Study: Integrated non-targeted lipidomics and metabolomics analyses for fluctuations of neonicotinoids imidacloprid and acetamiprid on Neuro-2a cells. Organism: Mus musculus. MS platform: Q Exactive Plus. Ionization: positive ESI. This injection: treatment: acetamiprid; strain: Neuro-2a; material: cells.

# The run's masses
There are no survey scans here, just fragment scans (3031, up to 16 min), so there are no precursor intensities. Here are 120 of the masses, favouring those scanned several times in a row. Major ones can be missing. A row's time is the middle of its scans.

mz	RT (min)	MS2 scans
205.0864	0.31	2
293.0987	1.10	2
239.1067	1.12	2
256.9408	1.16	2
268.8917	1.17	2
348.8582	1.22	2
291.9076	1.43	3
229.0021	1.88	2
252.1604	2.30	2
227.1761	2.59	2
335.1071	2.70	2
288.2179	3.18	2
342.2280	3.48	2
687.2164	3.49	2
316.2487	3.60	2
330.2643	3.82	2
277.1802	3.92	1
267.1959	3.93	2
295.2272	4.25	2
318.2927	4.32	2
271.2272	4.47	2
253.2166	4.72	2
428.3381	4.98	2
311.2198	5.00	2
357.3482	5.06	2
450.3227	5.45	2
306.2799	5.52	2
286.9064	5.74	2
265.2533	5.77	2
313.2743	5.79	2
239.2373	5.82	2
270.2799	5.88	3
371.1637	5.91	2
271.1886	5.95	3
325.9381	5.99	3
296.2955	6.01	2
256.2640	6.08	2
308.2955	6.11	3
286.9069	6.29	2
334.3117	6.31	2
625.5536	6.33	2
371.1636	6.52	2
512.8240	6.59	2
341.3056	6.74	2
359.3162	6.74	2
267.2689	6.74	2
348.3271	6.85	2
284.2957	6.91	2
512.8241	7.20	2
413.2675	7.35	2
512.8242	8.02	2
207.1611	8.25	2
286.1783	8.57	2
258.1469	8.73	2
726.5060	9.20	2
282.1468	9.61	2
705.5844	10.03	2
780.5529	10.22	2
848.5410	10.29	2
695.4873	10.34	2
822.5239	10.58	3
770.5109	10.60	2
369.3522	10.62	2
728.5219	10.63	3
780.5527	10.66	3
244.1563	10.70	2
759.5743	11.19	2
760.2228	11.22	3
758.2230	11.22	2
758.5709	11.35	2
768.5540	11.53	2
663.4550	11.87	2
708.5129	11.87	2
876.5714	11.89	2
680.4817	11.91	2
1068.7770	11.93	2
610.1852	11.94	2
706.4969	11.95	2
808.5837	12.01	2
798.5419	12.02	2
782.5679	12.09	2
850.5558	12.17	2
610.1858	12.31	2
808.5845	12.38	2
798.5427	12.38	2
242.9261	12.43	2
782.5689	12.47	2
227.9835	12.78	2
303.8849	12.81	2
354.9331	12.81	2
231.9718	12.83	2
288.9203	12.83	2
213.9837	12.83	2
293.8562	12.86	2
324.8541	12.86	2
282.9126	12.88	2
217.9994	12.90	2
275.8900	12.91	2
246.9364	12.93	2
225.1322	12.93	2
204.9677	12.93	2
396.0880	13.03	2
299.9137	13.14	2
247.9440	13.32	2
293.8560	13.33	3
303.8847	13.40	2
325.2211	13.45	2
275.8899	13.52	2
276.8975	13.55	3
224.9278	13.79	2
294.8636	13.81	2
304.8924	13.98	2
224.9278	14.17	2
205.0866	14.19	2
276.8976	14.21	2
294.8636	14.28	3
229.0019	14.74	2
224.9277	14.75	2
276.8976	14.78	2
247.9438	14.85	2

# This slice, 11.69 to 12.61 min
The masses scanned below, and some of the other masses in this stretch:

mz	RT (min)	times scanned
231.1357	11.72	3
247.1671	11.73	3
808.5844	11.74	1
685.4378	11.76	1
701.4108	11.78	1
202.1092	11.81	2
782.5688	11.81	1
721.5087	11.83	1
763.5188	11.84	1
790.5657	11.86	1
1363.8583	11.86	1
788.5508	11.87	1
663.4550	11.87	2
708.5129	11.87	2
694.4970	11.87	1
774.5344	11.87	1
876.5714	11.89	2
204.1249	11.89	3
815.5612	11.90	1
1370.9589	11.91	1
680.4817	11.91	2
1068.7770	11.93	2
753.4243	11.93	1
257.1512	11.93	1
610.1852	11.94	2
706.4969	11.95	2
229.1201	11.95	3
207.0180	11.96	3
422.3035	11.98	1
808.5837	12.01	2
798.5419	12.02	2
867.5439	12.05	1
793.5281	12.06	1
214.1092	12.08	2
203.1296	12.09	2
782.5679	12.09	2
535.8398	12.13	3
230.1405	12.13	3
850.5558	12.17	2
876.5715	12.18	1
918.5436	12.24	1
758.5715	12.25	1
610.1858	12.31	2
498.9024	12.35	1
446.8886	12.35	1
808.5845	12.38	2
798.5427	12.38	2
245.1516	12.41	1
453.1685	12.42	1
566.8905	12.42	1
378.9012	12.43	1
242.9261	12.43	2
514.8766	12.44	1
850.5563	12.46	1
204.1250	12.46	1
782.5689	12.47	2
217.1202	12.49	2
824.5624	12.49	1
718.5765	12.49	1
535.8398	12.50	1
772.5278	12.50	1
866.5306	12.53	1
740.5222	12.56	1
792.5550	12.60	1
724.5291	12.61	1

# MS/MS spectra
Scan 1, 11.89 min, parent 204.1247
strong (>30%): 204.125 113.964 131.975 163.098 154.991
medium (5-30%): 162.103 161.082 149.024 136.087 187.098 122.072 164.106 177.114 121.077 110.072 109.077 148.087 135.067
Best ion formula, uncertain: C10H14N5+. This spectrum alone may not be enough to confirm it.
Peaks:
  109.077 = C6H9N2+ (C4H5N3 lost)
  110.072 = C5H8N3+ (C5H6N2 lost)
  121.077 = C7H9N2+ (C3H5N3 lost)
  122.072 = C6H8N3+ (C4H6N2 lost)
  135.067 = C6H7N4+ (C4H7N lost)
  136.087 = C7H10N3+ (C3H4N2 lost)
  148.087 = C8H10N3+ (C2H4N2 lost)
  161.082 = C8H9N4+ (C2H5N lost)
  162.103 = C9H12N3+ (CH2N2 lost)
  163.098 = C8H11N4+ (C2H3N lost)
  164.106 = C8H12N4+•
  187.098 = C10H11N4+ (NH3 lost)
  204.125 = precursor

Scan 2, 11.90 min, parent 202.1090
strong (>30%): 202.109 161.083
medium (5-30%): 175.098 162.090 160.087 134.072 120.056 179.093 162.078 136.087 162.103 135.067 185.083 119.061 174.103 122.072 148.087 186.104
The ion is C10H12N5+. A better scan would help confirm this.
Peaks:
  119.061 = C7H7N2+ (C3H5N3 lost)
  120.056 = C6H6N3+ (C4H6N2 lost)
  122.072 = C6H8N3+ (C4H4N2 lost)
  134.072 = C7H8N3+ (C3H4N2 lost)
  135.067 = C6H7N4+ (C4H5N lost)
  136.087 = C7H10N3+ (C3H2N2 lost)
  148.087 = C8H10N3+ (C2H2N2 lost)
  160.087 = C9H10N3+ (CH2N2 lost)
  161.083 = C8H9N4+ (C2H3N lost)
  162.078 = C7H8N5+ (C3H4 lost)
  162.090 = C8H10N4+•
  162.103 = C9H12N3+ (CN2 lost)
  175.098 = C9H11N4+ (HCN lost)
  185.083 = C10H9N4+ (NH3 lost)
  202.109 = precursor

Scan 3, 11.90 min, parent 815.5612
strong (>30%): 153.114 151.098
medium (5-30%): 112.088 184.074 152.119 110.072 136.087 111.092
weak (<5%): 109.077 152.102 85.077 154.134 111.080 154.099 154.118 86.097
Small ions: 153.114 C7H13N4+, 152.119 C8H14N3+, 136.087 C7H10N3+, 112.088 C5H10N3+, 111.092 C6H11N2+, 110.072 C5H8N3+. Formula: undetermined. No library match.

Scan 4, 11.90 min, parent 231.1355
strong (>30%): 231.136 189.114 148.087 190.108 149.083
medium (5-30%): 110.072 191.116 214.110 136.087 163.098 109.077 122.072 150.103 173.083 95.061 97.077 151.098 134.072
Best ion formula, uncertain: C11H15N6+. A better scan would help confirm this.
Peaks:
  95.061 = C5H7N2+ (C6H8N4 lost)
  97.077 = C5H9N2+ (C6H6N4 lost)
  109.077 = C6H9N2+ (C5H6N4 lost)
  110.072 = C5H8N3+ (C6H7N3 lost)
  122.072 = C6H8N3+ (C5H7N3 lost)
  134.072 = C7H8N3+ (C4H7N3 lost)
  136.087 = C7H10N3+ (C4H5N3 lost)
  148.087 = C8H10N3+ (C3H5N3 lost)
  149.083 = C7H9N4+ (C4H6N2 lost)
  150.103 = C8H12N3+ (C3H3N3 lost)
  151.098 = C7H11N4+ (C4H4N2 lost)
  163.098 = C8H11N4+ (C3H4N2 lost)
  173.083 = C9H9N4+ (C2H6N2 lost)
  189.114 = C10H13N4+ (CH2N2 lost)
  214.110 = C11H12N5+ (NH3 lost)
  231.136 = precursor

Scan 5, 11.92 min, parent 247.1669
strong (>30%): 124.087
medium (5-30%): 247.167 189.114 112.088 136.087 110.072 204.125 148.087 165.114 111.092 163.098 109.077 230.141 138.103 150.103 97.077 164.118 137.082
Best ion formula, uncertain: C12H19N6+.
Peaks:
  97.077 = C5H9N2+ (C7H10N4 lost)
  109.077 = C6H9N2+ (C6H10N4 lost)
  110.072 = C5H8N3+ (C7H11N3 lost)
  111.092 = C6H11N2+ (C6H8N4 lost)
  112.088 = C5H10N3+ (C7H9N3 lost)
  124.087 = C6H10N3+ (C6H9N3 lost)
  136.087 = C7H10N3+ (C5H9N3 lost)
  137.082 = C6H9N4+ (C6H10N2 lost)
  138.103 = C7H12N3+ (C5H7N3 lost)
  148.087 = C8H10N3+ (C4H9N3 lost)
  150.103 = C8H12N3+ (C4H7N3 lost)
  163.098 = C8H11N4+ (C4H8N2 lost)
  164.118 = C9H14N3+ (C3H5N3 lost)
  165.114 = C8H13N4+ (C4H6N2 lost)
  189.114 = C10H13N4+ (C2H6N2 lost)
  204.125 = C10H14N5+ (C2H5N lost)
  230.141 = C12H16N5+ (NH3 lost)
  247.167 = precursor

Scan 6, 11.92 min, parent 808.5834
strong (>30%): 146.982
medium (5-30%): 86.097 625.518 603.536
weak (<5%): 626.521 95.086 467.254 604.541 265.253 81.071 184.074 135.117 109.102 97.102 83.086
Likely formula C44H84NO8P ([M+Na]+, ion C44H84NNaO8P+). Likely class: Glycerophospholipids.
Peaks:
  86.097 = C5H12N+
  95.086 = C7H11+
  146.982 = C2H5NaO4P+
  467.254 = C23H41NaO6P+

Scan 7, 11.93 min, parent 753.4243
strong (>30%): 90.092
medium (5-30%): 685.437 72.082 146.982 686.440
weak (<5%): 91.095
Small ions: 90.092 C4H12NO+, 72.082 C4H10N+. Formula: undetermined. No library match.

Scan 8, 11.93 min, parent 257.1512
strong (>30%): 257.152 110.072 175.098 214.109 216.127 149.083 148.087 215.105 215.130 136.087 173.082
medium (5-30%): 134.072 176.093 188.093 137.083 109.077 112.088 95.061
Best ion formula, uncertain: C13H17N6+. Another ion of the same compound would help confirm this.
Peaks:
  95.061 = C5H7N2+ (C8H10N4 lost)
  109.077 = C6H9N2+ (C7H8N4 lost)
  110.072 = C5H8N3+ (C8H9N3 lost)
  112.088 = C5H10N3+ (C8H7N3 lost)
  134.072 = C7H8N3+ (C6H9N3 lost)
  136.087 = C7H10N3+ (C6H7N3 lost)
  137.083 = C6H9N4+ (C7H8N2 lost)
  148.087 = C8H10N3+ (C5H7N3 lost)
  149.083 = C7H9N4+ (C6H8N2 lost)
  173.082 = C9H9N4+ (C4H8N2 lost)
  175.098 = C9H11N4+ (C4H6N2 lost)
  176.093 = C8H10N5+ (C5H7N lost)
  188.093 = C9H10N5+ (C4H7N lost)
  214.109 = C11H12N5+ (C2H5N lost)
  215.105 = C10H11N6+ (C3H6 lost)
  215.130 = C12H15N4+ (CH2N2 lost)
  257.152 = precursor

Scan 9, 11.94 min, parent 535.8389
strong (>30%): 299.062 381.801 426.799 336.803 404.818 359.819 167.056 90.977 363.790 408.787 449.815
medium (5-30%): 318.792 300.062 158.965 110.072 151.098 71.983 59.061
Likely inorganic or metal-containing ion.

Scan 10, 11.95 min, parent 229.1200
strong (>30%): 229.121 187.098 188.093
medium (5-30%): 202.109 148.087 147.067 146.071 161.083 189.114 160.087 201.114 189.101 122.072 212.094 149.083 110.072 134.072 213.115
Best ion formula, uncertain: C11H13N6+. This spectrum alone may not be enough to confirm it.
Peaks:
  110.072 = C5H8N3+ (C6H5N3 lost)
  122.072 = C6H8N3+ (C5H5N3 lost)
  134.072 = C7H8N3+ (C4H5N3 lost)
  146.071 = C8H8N3+ (C3H5N3 lost)
  147.067 = C7H7N4+ (C4H6N2 lost)
  148.087 = C8H10N3+ (C3H3N3 lost)
  149.083 = C7H9N4+ (C4H4N2 lost)
  160.087 = C9H10N3+ (C2H3N3 lost)
  161.083 = C8H9N4+ (C3H4N2 lost)
  187.098 = C10H11N4+ (CH2N2 lost)
  189.114 = C10H13N4+ (CN2 lost)
  202.109 = C10H12N5+ (HCN lost)
  212.094 = C11H10N5+ (NH3 lost)
  229.121 = precursor

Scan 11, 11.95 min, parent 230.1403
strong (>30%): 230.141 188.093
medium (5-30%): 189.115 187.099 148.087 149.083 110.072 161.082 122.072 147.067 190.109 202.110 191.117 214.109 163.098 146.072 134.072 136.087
Best ion formula, uncertain: C12H16N5+. This spectrum alone may not be enough to confirm it.
Peaks:
  110.072 = C5H8N3+ (C7H8N2 lost)
  122.072 = C6H8N3+ (C6H8N2 lost)
  134.072 = C7H8N3+ (C5H8N2 lost)
  136.087 = C7H10N3+ (C5H6N2 lost)
  146.072 = C8H8N3+ (C4H8N2 lost)
  147.067 = C7H7N4+ (C5H9N lost)
  148.087 = C8H10N3+ (C4H6N2 lost)
  149.083 = C7H9N4+ (C5H7N lost)
  161.082 = C8H9N4+ (C4H7N lost)
  163.098 = C8H11N4+ (C4H5N lost)
  187.099 = C10H11N4+ (C2H5N lost)
  188.093 = C9H10N5+ (C3H6 lost)
  189.115 = C10H13N4+ (C2H3N lost)
  190.109 = C9H12N5+ (C3H4 lost)
  191.117 = C9H13N5+•
  202.110 = C10H12N5+ (C2H4 lost)
  214.109 = C11H12N5+ (CH4 lost)
  230.141 = precursor

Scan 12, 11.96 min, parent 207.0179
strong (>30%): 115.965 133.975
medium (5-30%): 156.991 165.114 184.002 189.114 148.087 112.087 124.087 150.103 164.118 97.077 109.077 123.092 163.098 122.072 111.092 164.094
Formula: undetermined. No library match.

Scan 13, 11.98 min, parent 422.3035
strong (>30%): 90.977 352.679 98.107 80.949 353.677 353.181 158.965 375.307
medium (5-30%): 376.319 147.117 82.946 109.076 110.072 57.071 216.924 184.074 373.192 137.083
Best ion formula, uncertain: C23H45KNO3+. Another ion of the same compound would help confirm this. Much of the strong signal is not assigned to this ion.

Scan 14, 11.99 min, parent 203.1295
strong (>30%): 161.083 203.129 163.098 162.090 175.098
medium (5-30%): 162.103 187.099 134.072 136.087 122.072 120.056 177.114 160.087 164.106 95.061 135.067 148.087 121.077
Best ion formula, uncertain: C11H15N4+. This spectrum alone may not be enough to confirm it.
Peaks:
  95.061 = C5H7N2+ (C6H8N2 lost)
  120.056 = C6H6N3+ (C5H9N lost)
  121.077 = C7H9N2+ (C4H6N2 lost)
  122.072 = C6H8N3+ (C5H7N lost)
  134.072 = C7H8N3+ (C4H7N lost)
  135.067 = C6H7N4+ (C5H8 lost)
  136.087 = C7H10N3+ (C4H5N lost)
  148.087 = C8H10N3+ (C3H5N lost)
  160.087 = C9H10N3+ (C2H5N lost)
  161.083 = C8H9N4+ (C3H6 lost)
  162.103 = C9H12N3+ (C2H3N lost)
  163.098 = C8H11N4+ (C3H4 lost)
  164.106 = C8H12N4+•
  175.098 = C9H11N4+ (C2H4 lost)
  187.099 = C10H11N4+ (CH4 lost)
  203.129 = precursor

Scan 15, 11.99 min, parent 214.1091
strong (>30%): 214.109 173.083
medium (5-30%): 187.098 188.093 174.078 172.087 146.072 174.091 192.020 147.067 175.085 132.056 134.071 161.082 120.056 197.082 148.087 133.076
Best ion formula, uncertain: C11H12N5+. A better scan would help confirm this.
Peaks:
  120.056 = C6H6N3+ (C5H6N2 lost)
  132.056 = C7H6N3+ (C4H6N2 lost)
  133.076 = C8H9N2+ (C3H3N3 lost)
  134.071 = C7H8N3+ (C4H4N2 lost)
  146.072 = C8H8N3+ (C3H4N2 lost)
  147.067 = C7H7N4+ (C4H5N lost)
  148.087 = C8H10N3+ (C3H2N2 lost)
  161.082 = C8H9N4+ (C3H3N lost)
  172.087 = C10H10N3+ (CH2N2 lost)
  173.083 = C9H9N4+ (C2H3N lost)
  174.078 = C8H8N5+ (C3H4 lost)
  174.091 = C9H10N4+•
  175.085 = C8H9N5+•
  187.098 = C10H11N4+ (HCN lost)
  188.093 = C9H10N5+ (C2H2 lost)
  197.082 = C11H9N4+ (NH3 lost)
  214.109 = precursor

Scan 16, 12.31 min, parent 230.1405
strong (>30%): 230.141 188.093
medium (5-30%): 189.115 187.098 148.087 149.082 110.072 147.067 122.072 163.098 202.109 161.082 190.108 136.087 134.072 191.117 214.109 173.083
Best ion formula, uncertain: C12H16N5+. This spectrum alone may not be enough to confirm it.
Peaks:
  110.072 = C5H8N3+ (C7H8N2 lost)
  122.072 = C6H8N3+ (C6H8N2 lost)
  134.072 = C7H8N3+ (C5H8N2 lost)
  136.087 = C7H10N3+ (C5H6N2 lost)
  147.067 = C7H7N4+ (C5H9N lost)
  148.087 = C8H10N3+ (C4H6N2 lost)
  149.082 = C7H9N4+ (C5H7N lost)
  161.082 = C8H9N4+ (C4H7N lost)
  163.098 = C8H11N4+ (C4H5N lost)
  173.083 = C9H9N4+ (C3H7N lost)
  187.098 = C10H11N4+ (C2H5N lost)
  188.093 = C9H10N5+ (C3H6 lost)
  189.115 = C10H13N4+ (C2H3N lost)
  191.117 = C9H13N5+•
  202.109 = C10H12N5+ (C2H4 lost)
  214.109 = C11H12N5+ (CH4 lost)
  230.141 = precursor

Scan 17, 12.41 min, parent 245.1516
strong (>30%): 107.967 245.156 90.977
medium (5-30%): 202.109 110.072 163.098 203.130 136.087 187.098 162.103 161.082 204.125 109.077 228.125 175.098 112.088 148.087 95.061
Mass differences fit NH3 to 228.125. Small ions: 148.087 C8H10N3+, 136.087 C7H10N3+, 112.088 C5H10N3+, 110.072 C5H8N3+, 109.077 C6H9N2+, 95.061 C5H7N2+. Formula: undetermined. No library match.

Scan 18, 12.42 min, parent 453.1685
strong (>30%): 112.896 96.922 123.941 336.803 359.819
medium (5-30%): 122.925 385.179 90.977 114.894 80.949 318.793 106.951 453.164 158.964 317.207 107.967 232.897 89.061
Small ions: 89.061 C4H9O2+. Formula: undetermined. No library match.

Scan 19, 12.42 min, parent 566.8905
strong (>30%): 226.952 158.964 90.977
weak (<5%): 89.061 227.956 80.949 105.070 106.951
Likely salt cluster ion.

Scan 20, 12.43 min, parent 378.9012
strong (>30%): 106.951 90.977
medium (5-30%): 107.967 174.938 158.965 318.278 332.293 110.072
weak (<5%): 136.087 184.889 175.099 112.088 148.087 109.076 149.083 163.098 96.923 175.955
Probably not a sample metabolite as such: salt cluster ion, C5H5O10Na5K+.

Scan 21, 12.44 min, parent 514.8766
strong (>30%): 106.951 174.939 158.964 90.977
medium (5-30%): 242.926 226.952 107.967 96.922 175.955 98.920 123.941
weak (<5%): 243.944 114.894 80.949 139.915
Likely inorganic or metal-containing ion.

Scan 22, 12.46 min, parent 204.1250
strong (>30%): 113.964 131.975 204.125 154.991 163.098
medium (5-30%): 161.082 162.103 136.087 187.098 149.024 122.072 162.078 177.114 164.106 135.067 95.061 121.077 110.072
Best ion formula, uncertain: C10H14N5+. This spectrum alone may not be enough to confirm it.

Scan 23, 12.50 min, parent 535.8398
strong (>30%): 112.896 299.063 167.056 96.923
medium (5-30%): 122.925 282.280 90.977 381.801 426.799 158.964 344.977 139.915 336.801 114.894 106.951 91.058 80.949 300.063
Likely inorganic or metal-containing ion.

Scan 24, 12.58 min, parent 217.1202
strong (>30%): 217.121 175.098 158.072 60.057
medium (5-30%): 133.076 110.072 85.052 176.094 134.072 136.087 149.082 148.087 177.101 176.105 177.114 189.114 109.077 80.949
Likely formula C10H12N6 ([M+H]+, ion C10H13N6+).
Peaks:
  109.077 = C6H9N2+ (C4H4N4 lost)
  110.072 = C5H8N3+ (C5H5N3 lost)
  133.076 = C8H9N2+ (C2H4N4 lost)
  134.072 = C7H8N3+ (C3H5N3 lost)
  136.087 = C7H10N3+ (C3H3N3 lost)
  148.087 = C8H10N3+ (C2H3N3 lost)
  149.082 = C7H9N4+ (C3H4N2 lost)
  158.072 = C9H8N3+ (CH5N3 lost)
  175.098 = C9H11N4+ (CH2N2 lost)
  176.094 = C8H10N5+ (C2H3N lost)
  177.101 = C8H11N5+•
  217.121 = precursor

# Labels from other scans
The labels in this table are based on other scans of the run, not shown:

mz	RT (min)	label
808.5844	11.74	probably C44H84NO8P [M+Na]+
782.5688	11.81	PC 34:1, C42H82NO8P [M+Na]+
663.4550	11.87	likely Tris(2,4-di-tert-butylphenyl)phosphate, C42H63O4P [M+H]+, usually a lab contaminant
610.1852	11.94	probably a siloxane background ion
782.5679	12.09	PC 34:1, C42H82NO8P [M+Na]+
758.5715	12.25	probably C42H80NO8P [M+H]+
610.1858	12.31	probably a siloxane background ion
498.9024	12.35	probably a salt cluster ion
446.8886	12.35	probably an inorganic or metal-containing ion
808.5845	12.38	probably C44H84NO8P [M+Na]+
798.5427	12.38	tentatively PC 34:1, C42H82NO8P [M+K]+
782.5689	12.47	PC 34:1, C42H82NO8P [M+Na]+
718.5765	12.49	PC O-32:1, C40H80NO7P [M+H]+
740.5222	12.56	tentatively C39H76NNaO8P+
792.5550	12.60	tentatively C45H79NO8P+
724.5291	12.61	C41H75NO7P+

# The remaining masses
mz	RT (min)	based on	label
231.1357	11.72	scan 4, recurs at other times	tentatively C11H15N6+ (perhaps background, or a peak's tail)
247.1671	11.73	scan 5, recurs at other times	tentatively C12H19N6+ (perhaps background, or a peak's tail)
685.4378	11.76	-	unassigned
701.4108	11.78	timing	probably [M+K]+ of the molecule that gives 663.4550 (likely Tris(2,4-di-tert-butylphenyl)phosphate), usually a lab contaminant
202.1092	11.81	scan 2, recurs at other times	probably C10H12N5+ (perhaps background, or a peak's tail)
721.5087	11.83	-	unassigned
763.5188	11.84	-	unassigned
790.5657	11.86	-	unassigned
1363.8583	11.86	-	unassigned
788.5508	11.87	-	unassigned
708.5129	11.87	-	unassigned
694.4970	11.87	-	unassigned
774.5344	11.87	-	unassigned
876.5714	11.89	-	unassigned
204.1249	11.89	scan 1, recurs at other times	tentatively C10H14N5+ (perhaps background, or a peak's tail)
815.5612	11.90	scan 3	unassigned
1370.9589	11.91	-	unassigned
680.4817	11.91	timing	probably [M+NH4]+ of the molecule that gives 663.4550 (likely Tris(2,4-di-tert-butylphenyl)phosphate), usually a lab contaminant
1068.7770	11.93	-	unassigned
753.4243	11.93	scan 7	unassigned
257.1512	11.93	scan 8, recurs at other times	tentatively C13H17N6+ (perhaps background, or a peak's tail)
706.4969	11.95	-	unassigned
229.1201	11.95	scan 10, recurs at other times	tentatively C11H13N6+ (perhaps background, or a peak's tail)
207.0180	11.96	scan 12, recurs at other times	unassigned (perhaps background, or a peak's tail)
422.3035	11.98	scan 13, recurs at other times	tentatively C23H45KNO3+ (the spectrum may be mixed) (perhaps background, or a peak's tail)
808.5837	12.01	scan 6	probably C44H84NO8P [M+Na]+
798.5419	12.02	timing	probably [M+K]+ of the molecule that gives 782.5679 (PC 34:1)
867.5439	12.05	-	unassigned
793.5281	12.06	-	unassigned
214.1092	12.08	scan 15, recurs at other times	tentatively C11H12N5+ (perhaps background, or a peak's tail)
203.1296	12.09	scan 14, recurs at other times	tentatively C11H15N4+ (perhaps background, or a peak's tail)
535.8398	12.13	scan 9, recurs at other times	probably an inorganic or metal-containing ion (perhaps background, or a peak's tail)
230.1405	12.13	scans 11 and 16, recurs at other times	tentatively C12H16N5+ (perhaps background, or a peak's tail)
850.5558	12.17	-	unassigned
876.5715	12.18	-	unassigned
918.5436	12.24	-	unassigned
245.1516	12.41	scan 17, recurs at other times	unassigned (perhaps background, or a peak's tail)
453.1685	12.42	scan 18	unassigned
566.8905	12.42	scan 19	probably a salt cluster ion
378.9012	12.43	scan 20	probably a salt cluster ion
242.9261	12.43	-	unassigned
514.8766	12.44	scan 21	probably an inorganic or metal-containing ion
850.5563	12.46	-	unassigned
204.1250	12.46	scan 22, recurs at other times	tentatively C10H14N5+ (perhaps background, or a peak's tail)
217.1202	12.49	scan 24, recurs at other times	probably C10H12N6 [M+H]+ (perhaps background, or a peak's tail)
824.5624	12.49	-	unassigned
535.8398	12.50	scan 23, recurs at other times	probably an inorganic or metal-containing ion (perhaps background, or a peak's tail)
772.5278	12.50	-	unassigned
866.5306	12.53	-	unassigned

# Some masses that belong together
- At 11.87 min, 3 masses probably come from one molecule, likely Tris(2,4-di-tert-butylphenyl)phosphate (C42H63O4P), usually a lab contaminant: 663.4550 [M+H]+, 680.4817 [M+NH4]+ and 701.4108 [M+K]+.
- At 12.09 min, 2 masses probably come from one molecule, PC 34:1 (C42H82NO8P): 782.5679 [M+Na]+ and 798.5419 [M+K]+.